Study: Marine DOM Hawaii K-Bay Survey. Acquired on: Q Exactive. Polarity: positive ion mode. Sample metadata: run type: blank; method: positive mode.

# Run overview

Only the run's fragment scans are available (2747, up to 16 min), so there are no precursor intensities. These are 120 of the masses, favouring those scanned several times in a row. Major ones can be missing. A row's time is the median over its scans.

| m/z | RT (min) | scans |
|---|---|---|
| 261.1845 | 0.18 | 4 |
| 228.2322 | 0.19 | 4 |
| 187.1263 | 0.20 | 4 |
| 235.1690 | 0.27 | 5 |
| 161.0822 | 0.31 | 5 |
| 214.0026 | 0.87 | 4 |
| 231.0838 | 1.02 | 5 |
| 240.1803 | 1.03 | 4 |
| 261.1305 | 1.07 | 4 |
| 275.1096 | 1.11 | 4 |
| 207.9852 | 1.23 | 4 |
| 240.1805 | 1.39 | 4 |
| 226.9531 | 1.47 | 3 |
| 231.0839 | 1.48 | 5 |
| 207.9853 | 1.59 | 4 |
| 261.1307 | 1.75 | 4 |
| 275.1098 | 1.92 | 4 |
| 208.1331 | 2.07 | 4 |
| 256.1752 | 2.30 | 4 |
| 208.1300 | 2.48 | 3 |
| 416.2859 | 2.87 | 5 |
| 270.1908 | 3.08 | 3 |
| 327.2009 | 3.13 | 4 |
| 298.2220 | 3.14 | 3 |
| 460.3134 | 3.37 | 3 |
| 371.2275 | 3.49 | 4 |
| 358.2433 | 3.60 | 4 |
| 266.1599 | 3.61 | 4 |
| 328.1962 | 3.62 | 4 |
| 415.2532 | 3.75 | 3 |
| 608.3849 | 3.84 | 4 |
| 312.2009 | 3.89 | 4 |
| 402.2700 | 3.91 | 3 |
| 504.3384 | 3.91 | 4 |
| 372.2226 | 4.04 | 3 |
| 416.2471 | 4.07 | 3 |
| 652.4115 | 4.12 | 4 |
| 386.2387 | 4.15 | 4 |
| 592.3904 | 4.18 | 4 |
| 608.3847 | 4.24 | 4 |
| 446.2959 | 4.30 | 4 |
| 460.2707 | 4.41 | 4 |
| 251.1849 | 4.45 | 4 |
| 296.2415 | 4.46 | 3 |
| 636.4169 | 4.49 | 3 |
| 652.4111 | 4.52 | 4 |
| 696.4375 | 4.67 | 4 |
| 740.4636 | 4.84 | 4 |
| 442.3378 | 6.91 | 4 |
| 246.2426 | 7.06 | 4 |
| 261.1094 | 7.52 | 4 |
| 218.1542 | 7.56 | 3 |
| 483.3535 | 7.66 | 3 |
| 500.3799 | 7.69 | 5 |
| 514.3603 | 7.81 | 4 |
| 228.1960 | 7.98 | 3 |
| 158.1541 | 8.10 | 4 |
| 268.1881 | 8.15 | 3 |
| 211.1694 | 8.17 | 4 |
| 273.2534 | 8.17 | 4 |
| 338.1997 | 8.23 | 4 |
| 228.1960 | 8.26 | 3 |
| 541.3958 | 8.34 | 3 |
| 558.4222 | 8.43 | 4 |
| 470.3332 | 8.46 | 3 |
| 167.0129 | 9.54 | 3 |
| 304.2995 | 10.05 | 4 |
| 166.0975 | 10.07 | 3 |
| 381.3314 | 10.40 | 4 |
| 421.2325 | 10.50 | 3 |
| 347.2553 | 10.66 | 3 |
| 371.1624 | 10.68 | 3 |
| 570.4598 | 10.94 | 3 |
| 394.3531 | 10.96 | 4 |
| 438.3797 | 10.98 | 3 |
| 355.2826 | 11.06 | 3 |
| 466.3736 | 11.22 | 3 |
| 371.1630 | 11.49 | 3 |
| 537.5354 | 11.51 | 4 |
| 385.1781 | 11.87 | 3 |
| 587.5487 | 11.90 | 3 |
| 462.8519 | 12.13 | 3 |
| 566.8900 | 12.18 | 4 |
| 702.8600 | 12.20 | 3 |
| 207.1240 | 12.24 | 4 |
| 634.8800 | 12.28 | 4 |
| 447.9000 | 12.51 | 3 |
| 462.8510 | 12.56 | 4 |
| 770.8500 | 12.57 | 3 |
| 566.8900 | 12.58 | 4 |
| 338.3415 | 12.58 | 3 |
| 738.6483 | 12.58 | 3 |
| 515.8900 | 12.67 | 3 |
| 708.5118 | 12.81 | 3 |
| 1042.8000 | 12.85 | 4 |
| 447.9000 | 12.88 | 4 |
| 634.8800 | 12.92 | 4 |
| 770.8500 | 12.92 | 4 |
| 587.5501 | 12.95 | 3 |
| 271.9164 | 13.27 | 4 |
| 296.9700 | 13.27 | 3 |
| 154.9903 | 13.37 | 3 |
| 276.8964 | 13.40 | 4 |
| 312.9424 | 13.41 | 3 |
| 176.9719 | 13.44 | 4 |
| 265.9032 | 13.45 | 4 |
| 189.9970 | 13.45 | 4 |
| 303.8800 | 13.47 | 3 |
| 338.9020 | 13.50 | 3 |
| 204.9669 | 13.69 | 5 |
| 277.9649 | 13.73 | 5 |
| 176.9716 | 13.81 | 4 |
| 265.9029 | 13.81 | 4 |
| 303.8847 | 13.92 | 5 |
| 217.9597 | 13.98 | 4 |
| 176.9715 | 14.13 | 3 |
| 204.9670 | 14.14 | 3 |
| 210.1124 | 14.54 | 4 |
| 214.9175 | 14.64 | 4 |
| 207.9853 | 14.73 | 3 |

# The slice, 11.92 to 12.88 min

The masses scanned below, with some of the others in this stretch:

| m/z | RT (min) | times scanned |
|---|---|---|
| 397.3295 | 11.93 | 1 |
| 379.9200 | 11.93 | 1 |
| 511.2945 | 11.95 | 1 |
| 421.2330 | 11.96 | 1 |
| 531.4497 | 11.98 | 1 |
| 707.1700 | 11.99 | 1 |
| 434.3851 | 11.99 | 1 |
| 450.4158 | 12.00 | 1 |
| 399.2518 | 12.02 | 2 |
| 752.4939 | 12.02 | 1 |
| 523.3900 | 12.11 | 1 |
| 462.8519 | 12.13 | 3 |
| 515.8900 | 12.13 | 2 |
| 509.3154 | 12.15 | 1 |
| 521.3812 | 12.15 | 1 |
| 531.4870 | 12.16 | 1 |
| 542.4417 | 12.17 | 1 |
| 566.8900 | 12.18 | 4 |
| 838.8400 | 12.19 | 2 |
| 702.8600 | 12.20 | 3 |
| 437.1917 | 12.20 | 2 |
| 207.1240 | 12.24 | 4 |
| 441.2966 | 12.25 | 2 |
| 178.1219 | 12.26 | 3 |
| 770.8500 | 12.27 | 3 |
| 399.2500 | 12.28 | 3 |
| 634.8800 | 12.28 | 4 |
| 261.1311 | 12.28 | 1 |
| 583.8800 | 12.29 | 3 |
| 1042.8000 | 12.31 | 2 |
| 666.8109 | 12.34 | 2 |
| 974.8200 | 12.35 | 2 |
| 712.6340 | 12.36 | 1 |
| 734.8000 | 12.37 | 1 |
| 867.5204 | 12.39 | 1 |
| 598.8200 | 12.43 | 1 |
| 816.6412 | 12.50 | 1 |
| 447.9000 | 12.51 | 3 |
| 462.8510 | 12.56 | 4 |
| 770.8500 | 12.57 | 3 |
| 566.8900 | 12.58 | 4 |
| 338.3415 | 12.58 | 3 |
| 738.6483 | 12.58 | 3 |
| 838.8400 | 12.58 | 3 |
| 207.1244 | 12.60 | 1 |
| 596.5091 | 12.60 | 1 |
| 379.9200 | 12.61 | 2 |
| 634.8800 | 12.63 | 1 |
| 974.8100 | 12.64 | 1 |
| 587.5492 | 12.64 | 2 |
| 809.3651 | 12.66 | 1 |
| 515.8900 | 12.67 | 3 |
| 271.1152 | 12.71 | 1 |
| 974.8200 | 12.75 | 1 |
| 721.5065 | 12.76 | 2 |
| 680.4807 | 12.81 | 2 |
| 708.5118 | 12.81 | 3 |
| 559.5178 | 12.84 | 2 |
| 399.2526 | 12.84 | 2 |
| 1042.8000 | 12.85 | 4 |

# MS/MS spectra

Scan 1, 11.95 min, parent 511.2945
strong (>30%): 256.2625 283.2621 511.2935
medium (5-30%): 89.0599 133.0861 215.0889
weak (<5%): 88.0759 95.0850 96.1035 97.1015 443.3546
Composition C29H45NaO4P+; not identified further. Another ion of the same compound would help confirm this.

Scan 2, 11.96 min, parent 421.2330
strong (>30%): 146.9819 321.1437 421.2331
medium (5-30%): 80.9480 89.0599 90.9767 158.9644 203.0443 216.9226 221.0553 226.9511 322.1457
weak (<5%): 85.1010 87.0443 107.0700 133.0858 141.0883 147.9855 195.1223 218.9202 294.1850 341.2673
Likely formula C18H39O7P ([M+Na]+, ion C18H39NaO7P+). Likely class: Organic phosphoric acids and derivatives.
Peak assignments: 421.2331: C18H39NaO7P+ (precursor) | 341.2673: C18H38NaO4+ (HPO3 lost) | 321.1437: C12H27NaO6P+ | 221.0553: C6H15NaO5P+ | 203.0443: C6H13NaO4P+ | 146.9819: C2H5NaO4P+ | 89.0599: C4H9O2+
Chance of each structure for C18H39O7P [M+Na]+: Tri(butoxyethyl)phosphate, CCCCOCCOP(=O)(OCCOCCCC)OCCOCCCC (0.16) | not listed (0.84)

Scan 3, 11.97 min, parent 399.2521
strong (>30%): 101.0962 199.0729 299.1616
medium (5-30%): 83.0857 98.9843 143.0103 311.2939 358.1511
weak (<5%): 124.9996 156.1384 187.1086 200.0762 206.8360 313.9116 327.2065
Tentative: Tri(butoxyethyl)phosphate (C18H39O7P, [M+H]+), O(CCCC)CCOP(=O)(OCCOCCCC)OCCOCCCC, or a close isomer. Belongs to Organic acids and derivatives > Organic phosphoric acids and derivatives.
Peak assignments: 299.1616: C12H28O6P+ | 199.0729: C6H16O5P+ | 143.0103: C2H8O5P+ | 124.9996: C2H6O4P+ | 101.0962: C6H13O+ | 98.9843: H4O4P+ | 83.0857: C6H11+

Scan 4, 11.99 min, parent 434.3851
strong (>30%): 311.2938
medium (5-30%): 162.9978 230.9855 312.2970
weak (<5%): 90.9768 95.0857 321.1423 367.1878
Composition C24H52NO5+; not identified further. Some main peaks are unassigned, so the spectrum may be mixed.

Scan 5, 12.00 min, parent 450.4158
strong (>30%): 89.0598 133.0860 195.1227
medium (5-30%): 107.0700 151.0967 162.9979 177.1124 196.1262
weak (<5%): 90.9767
Likely formula C25H52O5 ([M+NH4]+, ion C25H56NO5+). Likely class: Organooxygen compounds.
Peak assignments: 195.1227: C8H19O5+ | 151.0967: C6H15O4+ | 107.0700: C4H11O3+
Chance of each structure for C25H52O5 [M+NH4]+: 2-[2-[2-(2-heptadecoxyethoxy)ethoxy]ethoxy]ethanol, CCCCCCCCCCCCCCCCCOCCOCCOCCOCCO (0.24) | CCCCCCCCCCCCCCCC(C)OCCOCCOCCOCCO (in silico) (0.03) | not listed (0.73)

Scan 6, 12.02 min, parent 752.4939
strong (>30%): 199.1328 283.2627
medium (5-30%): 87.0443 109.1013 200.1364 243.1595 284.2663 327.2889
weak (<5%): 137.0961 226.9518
Small ions: 109.1013 C8H13+, 87.0443 C4H7O2+. No formula scored well. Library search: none.

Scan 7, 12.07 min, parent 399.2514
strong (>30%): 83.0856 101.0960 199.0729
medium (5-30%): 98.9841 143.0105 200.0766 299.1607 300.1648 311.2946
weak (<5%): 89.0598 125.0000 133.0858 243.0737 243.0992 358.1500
Tentative: Tri(butoxyethyl)phosphate (C18H39O7P, [M+H]+), CCCCOCCOP(=O)(OCCOCCCC)OCCOCCCC, or a close isomer.
Peak assignments: 299.1607: C12H28O6P+ | 243.0992: C8H20O6P+ | 199.0729: C6H16O5P+ | 143.0105: C2H8O5P+ | 125.0000: C2H6O4P+ | 101.0960: C6H13O+ | 98.9841: H4O4P+ | 83.0856: C6H11+

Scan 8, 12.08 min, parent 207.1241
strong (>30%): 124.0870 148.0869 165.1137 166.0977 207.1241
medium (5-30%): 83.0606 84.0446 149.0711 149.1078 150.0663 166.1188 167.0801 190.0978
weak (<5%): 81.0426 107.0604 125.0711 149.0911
Composition C10H15N4O+; not identified further.
Peak assignments: 207.1241: C10H15N4O+ (precursor) | 190.0978: C10H12N3O+ (NH3 lost) | 166.0977: C8H12N3O+ (C2H3N lost) | 165.1137: C8H13N4+ (C2H2O lost) | 150.0663: C7H8N3O+ (C3H7N lost) | 149.1078: C9H13N2+ (CH2N2O lost) | 149.0711: C8H9N2O+ (C2H6N2 lost) | 148.0869: C8H10N3+ (C2H5NO lost) | 125.0711: C6H9N2O+ (C4H6N2 lost) | 124.0870: C6H10N3+ (C4H5NO lost) | 107.0604: C6H7N2+ | 84.0446: C4H6NO+ | 83.0606: C4H7N2+

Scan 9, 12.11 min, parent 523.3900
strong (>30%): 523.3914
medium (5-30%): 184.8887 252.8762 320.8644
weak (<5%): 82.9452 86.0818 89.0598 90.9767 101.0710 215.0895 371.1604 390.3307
Small ions: 101.0710 C4H9N2O+, 89.0598 C4H9O2+. No formula scored well. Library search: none.

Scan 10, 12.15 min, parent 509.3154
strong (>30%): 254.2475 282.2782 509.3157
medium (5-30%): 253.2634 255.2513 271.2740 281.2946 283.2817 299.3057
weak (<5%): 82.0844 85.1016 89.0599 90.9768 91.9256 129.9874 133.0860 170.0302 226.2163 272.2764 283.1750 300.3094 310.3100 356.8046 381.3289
Composition C30H47NaO3P+; not identified further. Another ion of the same compound would help confirm this.

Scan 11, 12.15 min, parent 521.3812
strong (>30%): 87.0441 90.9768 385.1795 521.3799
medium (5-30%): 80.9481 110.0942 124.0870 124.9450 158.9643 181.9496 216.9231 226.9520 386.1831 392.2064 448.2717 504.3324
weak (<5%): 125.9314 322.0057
Small ions: 124.0870 C6H10N3+, 87.0441 C4H7O2+. No formula scored well. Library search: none.

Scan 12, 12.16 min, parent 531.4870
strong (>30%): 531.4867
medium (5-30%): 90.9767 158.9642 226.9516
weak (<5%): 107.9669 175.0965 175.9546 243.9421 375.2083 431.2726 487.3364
Composition C32H64N2NaO2+; not identified further. Another ion of the same compound would help confirm this.

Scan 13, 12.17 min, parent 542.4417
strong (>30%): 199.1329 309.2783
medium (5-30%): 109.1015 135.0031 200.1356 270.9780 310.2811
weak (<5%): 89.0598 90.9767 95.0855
Likely formula C31H56O6 ([M+NH4]+, ion C31H60NO6+). Likely class: Fatty Acyls.
Peak assignments: 309.2783: C20H37O2+ | 199.1329: C11H19O3+ | 109.1015: C8H13+

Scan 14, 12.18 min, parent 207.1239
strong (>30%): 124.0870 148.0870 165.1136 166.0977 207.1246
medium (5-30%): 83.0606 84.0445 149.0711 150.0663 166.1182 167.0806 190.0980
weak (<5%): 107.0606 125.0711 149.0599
Composition C10H15N4O+; not identified further.
Peak assignments: 207.1246: C10H15N4O+ (precursor) | 190.0980: C10H12N3O+ (NH3 lost) | 166.0977: C8H12N3O+ (C2H3N lost) | 165.1136: C8H13N4+ (C2H2O lost) | 150.0663: C7H8N3O+ (C3H7N lost) | 149.0711: C8H9N2O+ (C2H6N2 lost) | 148.0870: C8H10N3+ (C2H5NO lost) | 125.0711: C6H9N2O+ (C4H6N2 lost) | 124.0870: C6H10N3+ (C4H5NO lost) | 107.0606: C6H7N2+ | 84.0445: C4H6NO+ | 83.0606: C4H7N2+

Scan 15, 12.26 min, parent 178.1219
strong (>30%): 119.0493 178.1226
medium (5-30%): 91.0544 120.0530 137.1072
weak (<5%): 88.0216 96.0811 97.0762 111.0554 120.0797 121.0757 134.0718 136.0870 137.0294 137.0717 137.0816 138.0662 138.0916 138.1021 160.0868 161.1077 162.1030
Composition C11H16NO+; not identified further.
Peak assignments: 178.1226: C11H16NO+ (precursor) | 138.0916: C8H12NO+ (C3H4 lost) | 119.0493: C8H7O+ (C3H9N lost) | 91.0544: C7H7+ (C4H9NO lost)

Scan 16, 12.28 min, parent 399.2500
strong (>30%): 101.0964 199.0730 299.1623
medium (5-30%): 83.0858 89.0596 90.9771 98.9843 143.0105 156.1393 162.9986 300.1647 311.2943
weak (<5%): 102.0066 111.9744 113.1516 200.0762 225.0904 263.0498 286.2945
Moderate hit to Tri(butoxyethyl)phosphate, CCCCOCCOP(=O)(OCCOCCCC)OCCOCCCC; C18H39O7P as [M+H]+. The formula is firmer than the structure. Class: Organic acids and derivatives / Organic phosphoric acids and derivatives.
Peak assignments: 299.1623: C12H28O6P+ | 199.0730: C6H16O5P+ | 143.0105: C2H8O5P+ | 101.0964: C6H13O+ | 98.9843: H4O4P+ | 83.0858: C6H11+

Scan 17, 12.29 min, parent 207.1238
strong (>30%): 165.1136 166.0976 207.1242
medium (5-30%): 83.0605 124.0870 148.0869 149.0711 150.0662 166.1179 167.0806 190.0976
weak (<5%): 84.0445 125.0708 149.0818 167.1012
Composition C10H15N4O+; not identified further.
Peak assignments: 207.1242: C10H15N4O+ (precursor) | 190.0976: C10H12N3O+ (NH3 lost) | 166.0976: C8H12N3O+ (C2H3N lost) | 165.1136: C8H13N4+ (C2H2O lost) | 150.0662: C7H8N3O+ (C3H7N lost) | 149.0711: C8H9N2O+ (C2H6N2 lost) | 148.0869: C8H10N3+ (C2H5NO lost) | 125.0708: C6H9N2O+ (C4H6N2 lost) | 124.0870: C6H10N3+ (C4H5NO lost) | 84.0445: C4H6NO+ | 83.0605: C4H7N2+

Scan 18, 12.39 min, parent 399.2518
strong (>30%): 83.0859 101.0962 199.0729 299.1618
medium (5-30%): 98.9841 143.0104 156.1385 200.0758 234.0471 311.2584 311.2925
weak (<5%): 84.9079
C18H39O7P, [M+H]+: Tri(butoxyethyl)phosphate or an isomer (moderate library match). CCCCOCCOP(=O)(OCCOCCCC)OCCOCCCC.
Peak assignments: 299.1618: C12H28O6P+ | 199.0729: C6H16O5P+ | 143.0104: C2H8O5P+ | 101.0962: C6H13O+ | 98.9841: H4O4P+ | 83.0859: C6H11+

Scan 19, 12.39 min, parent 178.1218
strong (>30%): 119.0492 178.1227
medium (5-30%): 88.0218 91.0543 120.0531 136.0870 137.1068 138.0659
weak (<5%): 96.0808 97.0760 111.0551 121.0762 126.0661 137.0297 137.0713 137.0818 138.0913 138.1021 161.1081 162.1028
Composition C11H16NO+; not identified further.
Peak assignments: 178.1227: C11H16NO+ (precursor) | 119.0492: C8H7O+ (C3H9N lost) | 96.0808: C6H10N+ (C5H6O lost) | 91.0543: C7H7+ (C4H9NO lost)

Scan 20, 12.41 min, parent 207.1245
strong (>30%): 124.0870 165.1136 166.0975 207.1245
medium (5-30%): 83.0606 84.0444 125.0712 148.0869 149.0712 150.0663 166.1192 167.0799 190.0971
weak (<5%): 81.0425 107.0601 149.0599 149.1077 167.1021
Composition C10H15N4O+; not identified further.
Peak assignments: 207.1245: C10H15N4O+ (precursor) | 190.0971: C10H12N3O+ (NH3 lost) | 166.0975: C8H12N3O+ (C2H3N lost) | 165.1136: C8H13N4+ (C2H2O lost) | 150.0663: C7H8N3O+ (C3H7N lost) | 149.0712: C8H9N2O+ (C2H6N2 lost) | 148.0869: C8H10N3+ (C2H5NO lost) | 125.0712: C6H9N2O+ (C4H6N2 lost) | 124.0870: C6H10N3+ (C4H5NO lost) | 107.0601: C6H7N2+ | 84.0444: C4H6NO+ | 83.0606: C4H7N2+

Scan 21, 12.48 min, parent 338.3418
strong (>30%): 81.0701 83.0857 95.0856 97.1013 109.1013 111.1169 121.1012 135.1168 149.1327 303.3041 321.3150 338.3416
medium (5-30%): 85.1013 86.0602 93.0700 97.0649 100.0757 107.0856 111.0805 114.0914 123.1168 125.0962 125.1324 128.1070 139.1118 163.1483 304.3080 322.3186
Composition C22H44NO+; not identified further. Likely class: Fatty Acyls. Possibly formed in the source.
Peak assignments: 338.3416: C22H44NO+ (precursor) | 321.3150: C22H41O+ (NH3 lost) | 303.3041: C22H39+ (H2O + NH3 lost) | 163.1483: C12H19+ | 149.1327: C11H17+ | 139.1118: C9H15O+ | 135.1168: C10H15+ | 128.1070: C7H14NO+ | 125.1324: C9H17+ | 125.0962: C8H13O+ | 123.1168: C9H15+ | 121.1012: C9H13+ | 114.0914: C6H12NO+ | 111.1169: C8H15+ | 111.0805: C7H11O+ | 109.1013: C8H13+ | 107.0856: C8H11+ | 100.0757: C5H10NO+ | 97.1013: C7H13+ | 97.0649: C6H9O+ | 95.0856: C7H11+ | 93.0700: C7H9+ | 86.0602: C4H8NO+ | 85.1013: C6H13+ | 83.0857: C6H11+ | 81.0701: C6H9+

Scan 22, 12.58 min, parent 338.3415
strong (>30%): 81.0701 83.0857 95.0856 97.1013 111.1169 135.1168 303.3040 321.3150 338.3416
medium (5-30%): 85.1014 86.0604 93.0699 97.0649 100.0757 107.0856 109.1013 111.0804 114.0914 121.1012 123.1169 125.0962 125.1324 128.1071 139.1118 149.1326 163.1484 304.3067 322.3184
Composition C22H44NO+; not identified further. Likely class: Fatty Acyls. Possibly formed in the source.
Peak assignments: 338.3416: C22H44NO+ (precursor) | 321.3150: C22H41O+ (NH3 lost) | 303.3040: C22H39+ (H2O + NH3 lost) | 163.1484: C12H19+ | 149.1326: C11H17+ | 139.1118: C9H15O+ | 135.1168: C10H15+ | 128.1071: C7H14NO+ | 125.1324: C9H17+ | 125.0962: C8H13O+ | 123.1169: C9H15+ | 121.1012: C9H13+ | 114.0914: C6H12NO+ | 111.1169: C8H15+ | 111.0804: C7H11O+ | 109.1013: C8H13+ | 107.0856: C8H11+ | 100.0757: C5H10NO+ | 97.1013: C7H13+ | 97.0649: C6H9O+ | 95.0856: C7H11+ | 93.0699: C7H9+ | 86.0604: C4H8NO+ | 85.1014: C6H13+ | 83.0857: C6H11+ | 81.0701: C6H9+

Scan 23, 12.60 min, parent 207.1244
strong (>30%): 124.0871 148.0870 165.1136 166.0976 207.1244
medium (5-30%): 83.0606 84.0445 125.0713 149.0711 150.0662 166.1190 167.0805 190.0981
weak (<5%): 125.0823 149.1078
Composition C10H15N4O+; not identified further.
Peak assignments: 207.1244: C10H15N4O+ (precursor) | 190.0981: C10H12N3O+ (NH3 lost) | 166.0976: C8H12N3O+ (C2H3N lost) | 165.1136: C8H13N4+ (C2H2O lost) | 150.0662: C7H8N3O+ (C3H7N lost) | 149.0711: C8H9N2O+ (C2H6N2 lost) | 148.0870: C8H10N3+ (C2H5NO lost) | 125.0713: C6H9N2O+ (C4H6N2 lost) | 124.0871: C6H10N3+ (C4H5NO lost) | 84.0445: C4H6NO+ | 83.0606: C4H7N2+

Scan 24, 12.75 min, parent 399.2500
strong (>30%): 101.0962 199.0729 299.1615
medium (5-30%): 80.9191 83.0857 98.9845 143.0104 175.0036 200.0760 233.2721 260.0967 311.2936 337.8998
C18H39O7P, [M+H]+: Tri(butoxyethyl)phosphate or an isomer (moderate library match). CCCCOCCOP(=O)(OCCOCCCC)OCCOCCCC.
Peak assignments: 299.1615: C12H28O6P+ | 199.0729: C6H16O5P+ | 143.0104: C2H8O5P+ | 101.0962: C6H13O+ | 98.9845: H4O4P+ | 83.0857: C6H11+

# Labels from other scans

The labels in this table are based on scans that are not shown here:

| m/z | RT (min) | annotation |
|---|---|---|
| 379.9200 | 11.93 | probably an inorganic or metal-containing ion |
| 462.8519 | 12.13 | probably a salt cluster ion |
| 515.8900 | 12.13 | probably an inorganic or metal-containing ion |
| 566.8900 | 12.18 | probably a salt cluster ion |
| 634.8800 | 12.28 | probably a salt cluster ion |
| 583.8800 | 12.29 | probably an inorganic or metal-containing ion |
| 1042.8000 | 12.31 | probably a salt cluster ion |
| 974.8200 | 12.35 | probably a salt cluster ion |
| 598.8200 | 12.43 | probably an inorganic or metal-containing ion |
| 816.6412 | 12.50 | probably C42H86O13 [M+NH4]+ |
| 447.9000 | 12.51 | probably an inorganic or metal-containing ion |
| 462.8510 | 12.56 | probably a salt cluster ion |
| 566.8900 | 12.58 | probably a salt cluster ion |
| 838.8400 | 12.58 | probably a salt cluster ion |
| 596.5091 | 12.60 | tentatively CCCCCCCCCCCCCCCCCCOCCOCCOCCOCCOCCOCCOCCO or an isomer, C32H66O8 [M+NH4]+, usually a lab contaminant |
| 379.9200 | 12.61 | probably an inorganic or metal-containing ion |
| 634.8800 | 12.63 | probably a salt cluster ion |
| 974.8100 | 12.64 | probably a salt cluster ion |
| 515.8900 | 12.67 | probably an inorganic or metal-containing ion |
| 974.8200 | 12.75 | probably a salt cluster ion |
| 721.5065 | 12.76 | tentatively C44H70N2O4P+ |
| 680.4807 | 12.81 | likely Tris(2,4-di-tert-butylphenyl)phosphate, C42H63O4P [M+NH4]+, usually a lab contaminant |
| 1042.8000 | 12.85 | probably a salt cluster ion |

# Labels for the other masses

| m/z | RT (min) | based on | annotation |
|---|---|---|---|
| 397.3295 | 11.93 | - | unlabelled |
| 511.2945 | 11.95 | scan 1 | probably C29H45NaO4P+ |
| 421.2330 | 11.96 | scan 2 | probably C18H39O7P [M+Na]+ |
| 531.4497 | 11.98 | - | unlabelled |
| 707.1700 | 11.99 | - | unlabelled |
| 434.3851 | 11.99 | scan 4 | probably C24H52NO5+ (the spectrum may be mixed) |
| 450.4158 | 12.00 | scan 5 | probably C25H52O5 [M+NH4]+ |
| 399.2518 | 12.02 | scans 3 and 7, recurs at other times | tentatively Tri(butoxyethyl)phosphate or an isomer, C18H39O7P [M+H]+, usually a lab contaminant (perhaps background, or a peak's tail) |
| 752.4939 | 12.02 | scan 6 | unlabelled |
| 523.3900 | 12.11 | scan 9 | unlabelled |
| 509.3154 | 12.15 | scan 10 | probably C30H47NaO3P+ |
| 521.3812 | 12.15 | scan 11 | unlabelled |
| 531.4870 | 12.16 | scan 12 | probably C32H64N2NaO2+ |
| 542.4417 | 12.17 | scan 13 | probably C31H56O6 [M+NH4]+ |
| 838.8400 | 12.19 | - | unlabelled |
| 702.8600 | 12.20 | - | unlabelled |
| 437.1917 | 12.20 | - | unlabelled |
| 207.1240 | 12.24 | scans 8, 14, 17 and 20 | C10H15N4O+ |
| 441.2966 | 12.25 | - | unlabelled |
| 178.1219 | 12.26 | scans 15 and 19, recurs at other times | C11H16NO+ (perhaps background, or a peak's tail) |
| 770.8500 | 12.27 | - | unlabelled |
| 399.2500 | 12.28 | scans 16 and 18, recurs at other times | tentatively Tri(butoxyethyl)phosphate or an isomer, C18H39O7P [M+H]+, usually a lab contaminant (perhaps background, or a peak's tail) |
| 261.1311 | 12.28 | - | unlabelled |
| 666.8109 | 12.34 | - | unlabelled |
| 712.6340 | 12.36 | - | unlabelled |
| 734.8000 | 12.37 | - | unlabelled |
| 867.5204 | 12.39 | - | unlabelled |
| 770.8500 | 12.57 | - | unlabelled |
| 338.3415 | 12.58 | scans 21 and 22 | C22H44NO+ |
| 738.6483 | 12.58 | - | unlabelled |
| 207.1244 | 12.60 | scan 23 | C10H15N4O+ |
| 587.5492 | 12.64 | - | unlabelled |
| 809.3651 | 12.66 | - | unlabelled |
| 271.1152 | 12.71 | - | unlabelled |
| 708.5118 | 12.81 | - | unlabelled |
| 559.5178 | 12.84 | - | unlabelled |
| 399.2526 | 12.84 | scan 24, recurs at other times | tentatively Tri(butoxyethyl)phosphate or an isomer, C18H39O7P [M+H]+, usually a lab contaminant (perhaps background, or a peak's tail) |